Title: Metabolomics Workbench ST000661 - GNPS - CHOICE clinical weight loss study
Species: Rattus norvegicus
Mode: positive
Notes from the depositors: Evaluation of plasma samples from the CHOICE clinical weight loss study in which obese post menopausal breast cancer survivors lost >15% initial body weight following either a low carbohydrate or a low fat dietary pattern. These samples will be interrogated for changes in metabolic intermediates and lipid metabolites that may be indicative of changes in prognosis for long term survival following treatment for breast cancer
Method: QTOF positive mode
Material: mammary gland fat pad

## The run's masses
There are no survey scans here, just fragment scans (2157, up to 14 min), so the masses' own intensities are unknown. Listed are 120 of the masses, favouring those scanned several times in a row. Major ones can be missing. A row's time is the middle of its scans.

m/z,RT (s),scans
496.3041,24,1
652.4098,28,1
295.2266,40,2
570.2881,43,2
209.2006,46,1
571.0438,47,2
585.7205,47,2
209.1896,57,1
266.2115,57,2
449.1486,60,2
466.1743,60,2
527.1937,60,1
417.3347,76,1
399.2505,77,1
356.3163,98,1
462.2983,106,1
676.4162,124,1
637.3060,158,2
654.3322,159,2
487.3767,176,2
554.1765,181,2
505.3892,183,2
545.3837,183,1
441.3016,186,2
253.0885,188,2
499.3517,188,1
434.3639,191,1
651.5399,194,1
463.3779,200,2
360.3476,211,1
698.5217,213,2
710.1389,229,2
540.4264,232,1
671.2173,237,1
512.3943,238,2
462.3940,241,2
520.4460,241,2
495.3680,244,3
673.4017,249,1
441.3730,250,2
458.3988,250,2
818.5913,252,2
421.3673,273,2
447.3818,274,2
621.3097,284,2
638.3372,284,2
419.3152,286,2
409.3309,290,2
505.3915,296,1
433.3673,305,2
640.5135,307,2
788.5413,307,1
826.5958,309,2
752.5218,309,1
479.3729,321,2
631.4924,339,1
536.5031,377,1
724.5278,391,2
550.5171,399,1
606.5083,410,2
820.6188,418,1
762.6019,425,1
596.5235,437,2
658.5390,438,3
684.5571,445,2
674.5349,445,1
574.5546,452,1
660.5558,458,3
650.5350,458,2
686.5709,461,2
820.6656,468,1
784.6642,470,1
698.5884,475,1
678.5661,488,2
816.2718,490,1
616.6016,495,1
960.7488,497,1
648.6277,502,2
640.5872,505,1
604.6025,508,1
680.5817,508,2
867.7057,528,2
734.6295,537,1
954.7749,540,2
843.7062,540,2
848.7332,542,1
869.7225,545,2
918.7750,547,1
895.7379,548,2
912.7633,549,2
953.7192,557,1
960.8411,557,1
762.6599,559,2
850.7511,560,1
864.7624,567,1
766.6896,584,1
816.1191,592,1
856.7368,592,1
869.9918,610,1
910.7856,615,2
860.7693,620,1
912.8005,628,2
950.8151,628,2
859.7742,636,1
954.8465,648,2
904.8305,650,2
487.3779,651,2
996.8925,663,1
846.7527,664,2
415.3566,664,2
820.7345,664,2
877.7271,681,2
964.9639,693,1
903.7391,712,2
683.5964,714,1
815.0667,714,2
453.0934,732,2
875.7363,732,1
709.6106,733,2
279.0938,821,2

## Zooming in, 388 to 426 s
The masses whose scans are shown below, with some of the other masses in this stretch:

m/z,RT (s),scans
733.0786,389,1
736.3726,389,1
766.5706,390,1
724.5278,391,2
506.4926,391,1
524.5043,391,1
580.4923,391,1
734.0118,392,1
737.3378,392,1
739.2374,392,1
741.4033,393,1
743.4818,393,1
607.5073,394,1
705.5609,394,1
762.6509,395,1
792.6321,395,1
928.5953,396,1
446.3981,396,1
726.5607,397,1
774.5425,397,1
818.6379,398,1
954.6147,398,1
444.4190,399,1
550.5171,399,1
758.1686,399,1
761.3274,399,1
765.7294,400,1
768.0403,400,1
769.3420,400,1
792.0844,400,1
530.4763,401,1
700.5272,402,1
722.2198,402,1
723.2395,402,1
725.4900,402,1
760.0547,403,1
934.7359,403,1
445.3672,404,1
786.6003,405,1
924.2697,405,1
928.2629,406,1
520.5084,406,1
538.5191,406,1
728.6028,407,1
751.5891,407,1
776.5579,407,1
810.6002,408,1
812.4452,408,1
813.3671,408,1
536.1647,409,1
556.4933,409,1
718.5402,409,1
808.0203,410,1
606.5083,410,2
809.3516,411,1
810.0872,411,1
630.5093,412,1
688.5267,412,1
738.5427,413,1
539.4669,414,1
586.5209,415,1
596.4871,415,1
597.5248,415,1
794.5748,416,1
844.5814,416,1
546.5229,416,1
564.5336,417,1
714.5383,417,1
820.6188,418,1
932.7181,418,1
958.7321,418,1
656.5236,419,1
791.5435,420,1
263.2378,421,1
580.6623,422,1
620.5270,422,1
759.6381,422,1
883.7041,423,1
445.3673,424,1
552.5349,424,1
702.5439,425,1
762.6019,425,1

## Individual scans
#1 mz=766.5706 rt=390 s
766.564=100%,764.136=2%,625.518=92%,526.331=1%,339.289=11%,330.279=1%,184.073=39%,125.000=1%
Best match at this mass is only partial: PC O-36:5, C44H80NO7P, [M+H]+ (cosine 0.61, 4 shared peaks). No formula scored well.

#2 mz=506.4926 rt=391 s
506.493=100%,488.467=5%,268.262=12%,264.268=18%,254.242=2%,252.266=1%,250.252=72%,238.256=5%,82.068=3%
Likely formula C33H65NO3 ([M+H-H2O]+, ion C33H64NO2+). Estimated probability 0.97. Class: Sphingolipids.
Fragment ions: 250.252: C17H32N+; 264.268: C18H34N+; 268.262: C17H34NO+; 506.493: C33H64NO2+ (precursor)

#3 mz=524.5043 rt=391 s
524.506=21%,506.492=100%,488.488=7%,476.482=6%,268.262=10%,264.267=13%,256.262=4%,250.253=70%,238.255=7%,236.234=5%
Elutes with scan 2, and the two masses fit one molecule, C33H65NO3, as [M+H-H2O]+ there and [M+H]+ here. Tentatively the lipid Cer 33:1;O2 (C33H65NO3, [M+H]+). Estimated probability 0.52.
Fragment ions: 250.253: C17H32N+; 476.482: C32H62NO+ (loss of CH4O2); 506.492: C33H64NO2+ (loss of H2O); 524.506: C33H66NO3+ (precursor)

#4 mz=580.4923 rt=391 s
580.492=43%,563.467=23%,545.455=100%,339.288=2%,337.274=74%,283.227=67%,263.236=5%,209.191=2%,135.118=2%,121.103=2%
DG 14:1_18:2, C35H62O5, [M+NH4]+; diacylglycerol by its class-specific fragments. Chain lengths come from the fragments; sn-positions and double-bond positions are open.
Fragment ions: 263.236: C18H31O+; 283.227: C17H31O3+; 337.274: C21H37O3+; 545.455: C35H61O4+ (loss of H2O + NH3); 563.467: C35H63O5+ (loss of NH3); 580.492: C35H66NO5+ (precursor)

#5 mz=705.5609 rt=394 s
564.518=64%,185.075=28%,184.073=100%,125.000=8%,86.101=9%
Likely the lipid PC O-31:1 (C39H78NO7P, [M+H]+). What was isolated is the M+1 isotope of that ion. Estimated probability 0.75.

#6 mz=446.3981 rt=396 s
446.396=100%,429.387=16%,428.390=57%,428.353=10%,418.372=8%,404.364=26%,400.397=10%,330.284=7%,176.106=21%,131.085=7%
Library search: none. Ranked ion formulas (unconfirmed): C29H52NO2+, score 0.96. The first would be C29H51NO2 as [M+H]+. If C29H52NO2+: assigned product ions: 428.390 C29H50NO+, 400.397 C28H50N+, 176.106 C11H14NO+, 131.085 C10H11+. Precursor loses H2O to 428.390.

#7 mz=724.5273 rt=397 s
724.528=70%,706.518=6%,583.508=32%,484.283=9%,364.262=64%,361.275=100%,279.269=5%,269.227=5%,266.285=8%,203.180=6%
Tentatively the lipid PE O-36:5 (C41H74NO7P, [M+H]+). Estimated probability 0.59.
Fragment ions: 203.180: C15H23+; 266.285: C18H36N+; 269.227: C20H29+; 279.269: C19H35O+; 361.275: C23H37O3+; 484.283: C25H43NO6P+; 583.508: C39H67O3+; 706.518: C41H73NO6P+ (loss of H2O); 724.528: C41H75NO7P+ (precursor)

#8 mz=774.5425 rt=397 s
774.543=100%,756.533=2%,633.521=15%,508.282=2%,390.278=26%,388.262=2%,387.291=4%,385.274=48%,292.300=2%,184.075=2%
Likely formula C45H76NO7P ([M+H]+, ion C45H77NO7P+). Estimated probability 1.00. Class: Glycerophospholipids.
Fragment ions: 184.075: C12H10NO+; 387.291: C25H39O3+; 508.282: C27H43NO6P+; 774.543: C45H77NO7P+ (precursor)

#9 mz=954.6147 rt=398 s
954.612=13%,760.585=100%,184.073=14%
Best ion formula, uncertain: C53H90NNaO10P+. Another ion of the same compound would help confirm this. Estimated probability 0.64.

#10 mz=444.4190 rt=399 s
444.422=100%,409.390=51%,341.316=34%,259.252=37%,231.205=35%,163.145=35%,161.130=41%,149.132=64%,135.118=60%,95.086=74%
Best ion formula, uncertain: C30H54NO+.

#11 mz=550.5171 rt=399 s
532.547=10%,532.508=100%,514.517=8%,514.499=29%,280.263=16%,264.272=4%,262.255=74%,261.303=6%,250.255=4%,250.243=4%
Tentatively the lipid Cer 35:2;O2 (C35H67NO3, [M+H]+). Estimated probability 0.60.
Fragment ions: 262.255: C18H32N+; 280.263: C18H34NO+; 514.499: C35H64NO+ (loss of 2 H2O); 532.508: C35H66NO2+ (loss of H2O)

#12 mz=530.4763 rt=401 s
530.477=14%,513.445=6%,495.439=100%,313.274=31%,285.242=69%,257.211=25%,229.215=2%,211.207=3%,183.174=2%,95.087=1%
Fragments are those of a diacylglycerol. Mass fits DG 28:0, C31H60O5, as [M+NH4]+. Only the total of carbons and double bonds is known.
Fragment ions: 257.211: C15H29O3+; 285.242: C17H33O3+; 313.274: C19H37O3+; 495.439: C31H59O4+ (loss of H2O + NH3); 530.477: C31H64NO5+ (precursor)

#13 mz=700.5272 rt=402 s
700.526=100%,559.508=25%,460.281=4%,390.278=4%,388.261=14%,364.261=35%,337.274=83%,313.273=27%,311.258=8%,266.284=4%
Tentatively the lipid PE O-34:3 (C39H74NO7P, [M+H]+). Estimated probability 0.56.
Fragment ions: 266.284: C18H36N+; 311.258: C19H35O3+; 313.273: C19H37O3+; 337.274: C21H37O3+; 364.261: C18H39NO4P+; 388.261: C20H39NO4P+; 390.278: C20H41NO4P+; 460.281: C23H43NO6P+; 559.508: C37H67O3+; 700.526: C39H75NO7P+ (precursor)

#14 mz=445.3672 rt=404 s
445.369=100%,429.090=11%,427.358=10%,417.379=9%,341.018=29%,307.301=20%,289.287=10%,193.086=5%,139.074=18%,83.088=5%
Composition C29H49O3+; not identified further. A better scan would help confirm this.

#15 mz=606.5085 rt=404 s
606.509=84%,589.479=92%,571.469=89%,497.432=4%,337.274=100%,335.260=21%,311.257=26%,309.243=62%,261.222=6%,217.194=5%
Fragments are those of a diacylglycerol. Mass fits DG 34:4, C37H64O5, as [M+NH4]+.
Fragment ions: 261.222: C18H29O+; 309.243: C19H33O3+; 311.257: C19H35O3+; 335.260: C21H35O3+; 337.274: C21H37O3+; 571.469: C37H63O4+ (loss of H2O + NH3); 606.509: C37H68NO5+ (precursor)

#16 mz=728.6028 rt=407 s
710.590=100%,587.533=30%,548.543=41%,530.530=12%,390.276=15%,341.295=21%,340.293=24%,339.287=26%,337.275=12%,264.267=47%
Lipid: HexCer 18:1;O2/18:0 (C42H81NO8, [M+H]+).
Fragment ions: 337.275: C21H37O3+; 390.276: C24H38O4+•; 530.530: C36H68NO+; 548.543: C36H70NO2+; 710.590: C42H80NO7+ (loss of H2O)

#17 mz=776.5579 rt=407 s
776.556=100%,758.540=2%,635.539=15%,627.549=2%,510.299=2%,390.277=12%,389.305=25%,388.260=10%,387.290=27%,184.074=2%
Composition C45H79NO7P+; not identified further. Estimated probability 0.99.
Fragment ions: 184.074: C5H15NO4P+; 387.290: C25H39O3+; 388.260: C20H39NO4P+; 389.305: C25H41O3+; 390.277: C20H41NO4P+; 510.299: C27H45NO6P+; 776.556: C45H79NO7P+ (precursor)

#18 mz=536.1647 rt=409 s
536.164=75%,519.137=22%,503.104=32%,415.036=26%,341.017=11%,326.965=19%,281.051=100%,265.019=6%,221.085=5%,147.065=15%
Likely siloxane background ion. Estimated probability 0.95.

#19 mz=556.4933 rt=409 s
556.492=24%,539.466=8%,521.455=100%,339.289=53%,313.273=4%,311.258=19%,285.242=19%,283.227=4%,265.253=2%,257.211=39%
Lipid: DG 30:1 (C33H62O5, [M+NH4]+). Only the total of carbons and double bonds is known.
Fragment ions: 257.211: C15H29O3+; 285.242: C17H33O3+; 311.258: C19H35O3+; 339.289: C21H39O3+; 521.455: C33H61O4+ (loss of H2O + NH3); 539.466: C33H63O5+ (loss of NH3); 556.492: C33H66NO5+ (precursor)

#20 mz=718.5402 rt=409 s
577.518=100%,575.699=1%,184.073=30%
Best ion formula, uncertain: C39H77NO8P+. Estimated probability 0.82. Class: Glycerophospholipids.
Fragment ions: 184.073: C5H15NO4P+; 577.518: C37H69O4+

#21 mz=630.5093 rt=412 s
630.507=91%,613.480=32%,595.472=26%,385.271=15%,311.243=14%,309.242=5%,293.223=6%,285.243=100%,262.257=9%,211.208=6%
[M+NH4]+ of DG 14:0_22:6, C39H64O5 (rule-based lipid annotation).
Fragment ions: 285.243: C17H33O3+; 309.242: C19H33O3+; 595.472: C39H63O4+ (loss of H2O + NH3); 613.480: C39H65O5+ (loss of NH3); 630.507: C39H68NO5+ (precursor)

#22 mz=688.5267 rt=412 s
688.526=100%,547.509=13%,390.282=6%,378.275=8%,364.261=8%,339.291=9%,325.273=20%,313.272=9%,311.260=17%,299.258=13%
Likely formula C38H74NO7P ([M+H]+, ion C38H75NO7P+). Estimated probability 0.96.
Fragment ions: 299.258: C18H35O3+; 311.260: C19H35O3+; 325.273: C20H37O3+; 339.291: C21H39O3+; 364.261: C18H39NO4P+; 378.275: C19H41NO4P+; 547.509: C36H67O3+; 688.526: C38H75NO7P+ (precursor)

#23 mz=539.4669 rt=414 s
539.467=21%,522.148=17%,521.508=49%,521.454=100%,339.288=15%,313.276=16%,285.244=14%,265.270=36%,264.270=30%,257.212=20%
Best ion formula, uncertain: C33H63O5+. A better scan would help confirm this.

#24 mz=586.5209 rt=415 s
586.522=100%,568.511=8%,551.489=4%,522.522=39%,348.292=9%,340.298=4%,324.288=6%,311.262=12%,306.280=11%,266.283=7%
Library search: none. Ranked ion formulas (unconfirmed): C38H68NO3+, score 0.84; C35H72NO3S+, score 0.16. The first would be C38H67NO3 as [M+H]+. If C38H68NO3+: peaks explained: 568.511 C38H66NO2+, 348.292 C22H38NO2+, 324.288 C20H38NO2+, 306.280 C20H36NO+, 266.283 C18H36N+. Precursor loses H2O to 568.511.

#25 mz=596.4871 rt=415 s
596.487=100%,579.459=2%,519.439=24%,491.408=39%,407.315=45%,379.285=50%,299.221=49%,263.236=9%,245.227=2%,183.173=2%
Lipid: TG 32:2 (C35H62O6, [M+NH4]+). Only the total of carbons and double bonds is known.
Fragment ions: 245.227: C18H29+; 263.236: C18H31O+; 299.221: C17H31O4+; 379.285: C23H39O4+; 407.315: C25H43O4+; 491.408: C31H55O4+; 519.439: C33H59O4+ (loss of C2H7NO2); 596.487: C35H66NO6+ (precursor)

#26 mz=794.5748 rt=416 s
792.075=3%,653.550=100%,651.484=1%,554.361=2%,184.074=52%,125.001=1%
Best ion formula, uncertain: C45H81NO8P+.

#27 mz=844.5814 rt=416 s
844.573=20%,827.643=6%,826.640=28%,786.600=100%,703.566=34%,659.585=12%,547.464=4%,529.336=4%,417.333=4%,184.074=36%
Best ion formula, uncertain: C49H83NO8P+.

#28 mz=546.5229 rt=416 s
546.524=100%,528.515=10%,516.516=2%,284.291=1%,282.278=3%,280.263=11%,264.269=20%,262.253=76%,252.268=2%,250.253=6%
Composition C36H68NO2+; not identified further. Estimated probability 1.00. Class: Fatty Acyls.
Fragment ions: 250.253: C17H32N+; 262.253: C18H32N+; 264.269: C18H34N+; 280.263: C18H34NO+; 282.278: C18H36NO+; 528.515: C36H66NO+ (loss of H2O); 546.524: C36H68NO2+ (precursor)

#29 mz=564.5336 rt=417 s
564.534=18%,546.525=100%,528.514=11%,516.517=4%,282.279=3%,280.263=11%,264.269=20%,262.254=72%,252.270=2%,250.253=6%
Tentatively the lipid Cer 36:2;O2 (C36H69NO3, [M+H]+). Estimated probability 0.58.
Fragment ions: 250.253: C17H32N+; 262.254: C18H32N+; 264.269: C18H34N+; 280.263: C18H34NO+; 528.514: C36H66NO+ (loss of 2 H2O); 546.525: C36H68NO2+ (loss of H2O); 564.534: C36H70NO3+ (precursor)

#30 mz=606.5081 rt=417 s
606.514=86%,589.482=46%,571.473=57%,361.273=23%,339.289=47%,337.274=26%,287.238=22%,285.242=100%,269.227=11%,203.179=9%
diacylglycerol; DG 34:4; C37H64O5; [M+NH4]+.
Fragment ions: 203.179: C15H23+; 269.227: C20H29+; 285.242: C17H33O3+; 287.238: C20H31O+; 337.274: C21H37O3+; 339.289: C21H39O3+; 361.273: C23H37O3+; 571.473: C37H63O4+ (loss of H2O + NH3); 589.482: C37H65O5+ (loss of NH3); 606.514: C37H68NO5+ (precursor)

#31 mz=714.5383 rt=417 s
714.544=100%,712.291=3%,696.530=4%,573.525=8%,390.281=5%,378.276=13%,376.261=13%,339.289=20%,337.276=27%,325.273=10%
Likely formula C40H76NO7P ([M+H]+, ion C40H77NO7P+). Estimated probability 0.93. Class: Glycerophospholipids.
Fragment ions: 325.273: C20H37O3+; 337.276: C21H37O3+; 339.289: C21H39O3+; 376.261: C19H39NO4P+; 378.276: C19H41NO4P+; 390.281: C27H36NO+; 573.525: C38H69O3+; 696.530: C40H75NO6P+ (loss of H2O); 714.544: C40H77NO7P+ (precursor)

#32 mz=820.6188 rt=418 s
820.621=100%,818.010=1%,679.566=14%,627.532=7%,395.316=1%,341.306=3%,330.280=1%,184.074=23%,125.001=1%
[M+H]+ of PC O-40:6, C48H86NO7P (rule-based lipid annotation).
Fragment ions: 184.074: C5H15NO4P+; 341.306: C21H41O3+; 627.532: C41H71O4+; 820.621: C48H87NO7P+ (precursor)

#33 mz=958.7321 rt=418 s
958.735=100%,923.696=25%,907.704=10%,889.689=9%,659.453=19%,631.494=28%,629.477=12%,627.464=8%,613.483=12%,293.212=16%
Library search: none. No formula scored well. Precursor loses H2O + NH3 to 923.696.

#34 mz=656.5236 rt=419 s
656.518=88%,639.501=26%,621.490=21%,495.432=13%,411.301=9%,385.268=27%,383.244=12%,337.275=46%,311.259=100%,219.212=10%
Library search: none. No formula scored well. Precursor loses NH3 to 639.501, H2O + NH3 to 621.490.

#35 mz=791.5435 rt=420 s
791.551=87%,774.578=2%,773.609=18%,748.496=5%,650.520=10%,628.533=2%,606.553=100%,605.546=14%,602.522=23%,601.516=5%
Best ion formula, uncertain: C45H77NO8P+. What was isolated is the M+1 isotope of that ion.

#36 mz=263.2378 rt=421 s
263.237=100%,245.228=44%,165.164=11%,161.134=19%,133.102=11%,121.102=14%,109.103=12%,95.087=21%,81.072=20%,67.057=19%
Composition C18H31O+; not identified further.

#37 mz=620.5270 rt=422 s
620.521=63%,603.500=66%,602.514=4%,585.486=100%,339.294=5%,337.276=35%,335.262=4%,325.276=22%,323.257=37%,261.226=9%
DG 35:4, C38H66O5, [M+NH4]+; diacylglycerol by its class-specific fragments. Sum composition; the individual chains are not resolved.
Fragment ions: 323.257: C20H35O3+; 325.276: C20H37O3+; 337.276: C21H37O3+; 585.486: C38H65O4+ (loss of H2O + NH3); 602.514: C38H68NO4+ (loss of H2O); 603.500: C38H67O5+ (loss of NH3); 620.521: C38H70NO5+ (precursor)

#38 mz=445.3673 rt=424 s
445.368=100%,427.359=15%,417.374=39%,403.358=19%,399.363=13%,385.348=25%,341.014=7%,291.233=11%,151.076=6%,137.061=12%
Composition C29H49O3+; not identified further. Estimated probability 0.97.
Fragment ions: 137.061: C8H9O2+; 151.076: C9H11O2+; 291.233: C19H31O2+; 385.348: C27H45O+ (loss of C2H4O2); 399.363: C28H47O+ (loss of CH2O2); 403.358: C27H47O2+ (loss of C2H2O); 417.374: C28H49O2+ (loss of CO); 427.359: C29H47O2+ (loss of H2O); 445.368: C29H49O3+ (precursor)

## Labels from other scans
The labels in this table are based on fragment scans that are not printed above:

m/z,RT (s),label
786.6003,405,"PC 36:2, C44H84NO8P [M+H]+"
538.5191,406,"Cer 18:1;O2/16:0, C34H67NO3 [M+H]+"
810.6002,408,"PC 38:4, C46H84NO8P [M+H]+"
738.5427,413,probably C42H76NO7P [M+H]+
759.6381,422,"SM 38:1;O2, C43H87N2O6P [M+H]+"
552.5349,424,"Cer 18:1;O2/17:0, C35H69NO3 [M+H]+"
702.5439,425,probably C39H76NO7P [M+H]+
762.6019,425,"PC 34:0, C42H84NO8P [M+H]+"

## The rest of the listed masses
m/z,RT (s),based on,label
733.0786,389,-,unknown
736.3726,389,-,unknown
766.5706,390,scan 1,unknown
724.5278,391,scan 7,"tentatively PE O-36:5, C41H74NO7P [M+H]+"
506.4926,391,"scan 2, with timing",probably [M+H-H2O]+ of the molecule that gives 524.5043 (tentatively Cer 33:1;O2)
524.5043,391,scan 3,"tentatively Cer 33:1;O2, C33H65NO3 [M+H]+"
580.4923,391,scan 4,"DG 14:1_18:2, C35H62O5 [M+NH4]+"
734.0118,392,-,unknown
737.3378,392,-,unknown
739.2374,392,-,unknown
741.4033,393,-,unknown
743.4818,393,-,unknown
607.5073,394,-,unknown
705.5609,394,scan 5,perhaps an isotope peak of C39H79NO7P+
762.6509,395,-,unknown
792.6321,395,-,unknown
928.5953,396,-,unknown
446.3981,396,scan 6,unknown
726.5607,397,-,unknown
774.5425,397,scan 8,probably C45H76NO7P [M+H]+
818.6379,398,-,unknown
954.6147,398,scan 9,tentatively C53H90NNaO10P+
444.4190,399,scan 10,tentatively C30H54NO+
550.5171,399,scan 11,"tentatively Cer 35:2;O2, C35H67NO3 [M+H]+"
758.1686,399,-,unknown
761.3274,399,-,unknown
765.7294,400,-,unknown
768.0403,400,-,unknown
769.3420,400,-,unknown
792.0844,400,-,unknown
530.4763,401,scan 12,"DG 28:0, C31H60O5 [M+NH4]+"
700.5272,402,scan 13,"tentatively PE O-34:3, C39H74NO7P [M+H]+"
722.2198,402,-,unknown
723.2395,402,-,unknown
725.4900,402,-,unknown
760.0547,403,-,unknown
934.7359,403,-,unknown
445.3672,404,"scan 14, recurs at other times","probably C29H49O3+ (perhaps background, or a peak's tail)"
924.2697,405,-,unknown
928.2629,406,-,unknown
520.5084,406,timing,probably [M+H-H2O]+ of the molecule that gives 538.5191 (Cer 18:1;O2/16:0)
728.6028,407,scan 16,"HexCer 18:1;O2/18:0, C42H81NO8 [M+H]+"
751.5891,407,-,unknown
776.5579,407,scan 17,C45H79NO7P+
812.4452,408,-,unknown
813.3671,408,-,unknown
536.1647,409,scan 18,probably a siloxane background ion
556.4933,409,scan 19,"DG 30:1, C33H62O5 [M+NH4]+"
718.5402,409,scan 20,tentatively C39H77NO8P+
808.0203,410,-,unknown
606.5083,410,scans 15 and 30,"DG 34:4, C37H64O5 [M+NH4]+"
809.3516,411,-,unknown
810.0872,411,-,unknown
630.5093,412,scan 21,"DG 14:0_22:6, C39H64O5 [M+NH4]+"
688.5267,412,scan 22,probably C38H74NO7P [M+H]+
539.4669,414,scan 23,tentatively C33H63O5+
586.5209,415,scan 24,unknown
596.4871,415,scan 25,"TG 32:2, C35H62O6 [M+NH4]+"
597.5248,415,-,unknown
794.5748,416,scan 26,tentatively C45H81NO8P+
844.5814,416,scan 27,tentatively C49H83NO8P+
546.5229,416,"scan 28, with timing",probably [M+H-H2O]+ of the molecule that gives 564.5336 (tentatively Cer 36:2;O2)
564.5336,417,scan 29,"tentatively Cer 36:2;O2, C36H69NO3 [M+H]+"
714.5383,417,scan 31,probably C40H76NO7P [M+H]+
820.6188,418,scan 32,"PC O-40:6, C48H86NO7P [M+H]+"
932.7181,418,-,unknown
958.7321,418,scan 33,unknown
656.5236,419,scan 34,unknown
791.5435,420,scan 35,perhaps an isotope peak of C45H77NO8P+
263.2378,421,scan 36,probably C18H31O+
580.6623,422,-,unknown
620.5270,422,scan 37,"DG 35:4, C38H66O5 [M+NH4]+"
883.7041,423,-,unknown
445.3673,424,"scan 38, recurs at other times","C29H49O3+ (perhaps background, or a peak's tail)"

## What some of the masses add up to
- At 391 s, 2 masses probably come from one molecule, tentatively Cer 33:1;O2 (C33H65NO3): 524.5043 [M+H]+ and 506.4926 [M+H-H2O]+.
- At 406 s, 2 masses probably come from one molecule, Cer 18:1;O2/16:0 (C34H67NO3): 538.5191 [M+H]+ and 520.5084 [M+H-H2O]+.
- At 417 s, 2 masses probably come from one molecule, tentatively Cer 36:2;O2 (C36H69NO3): 564.5336 [M+H]+ and 546.5229 [M+H-H2O]+.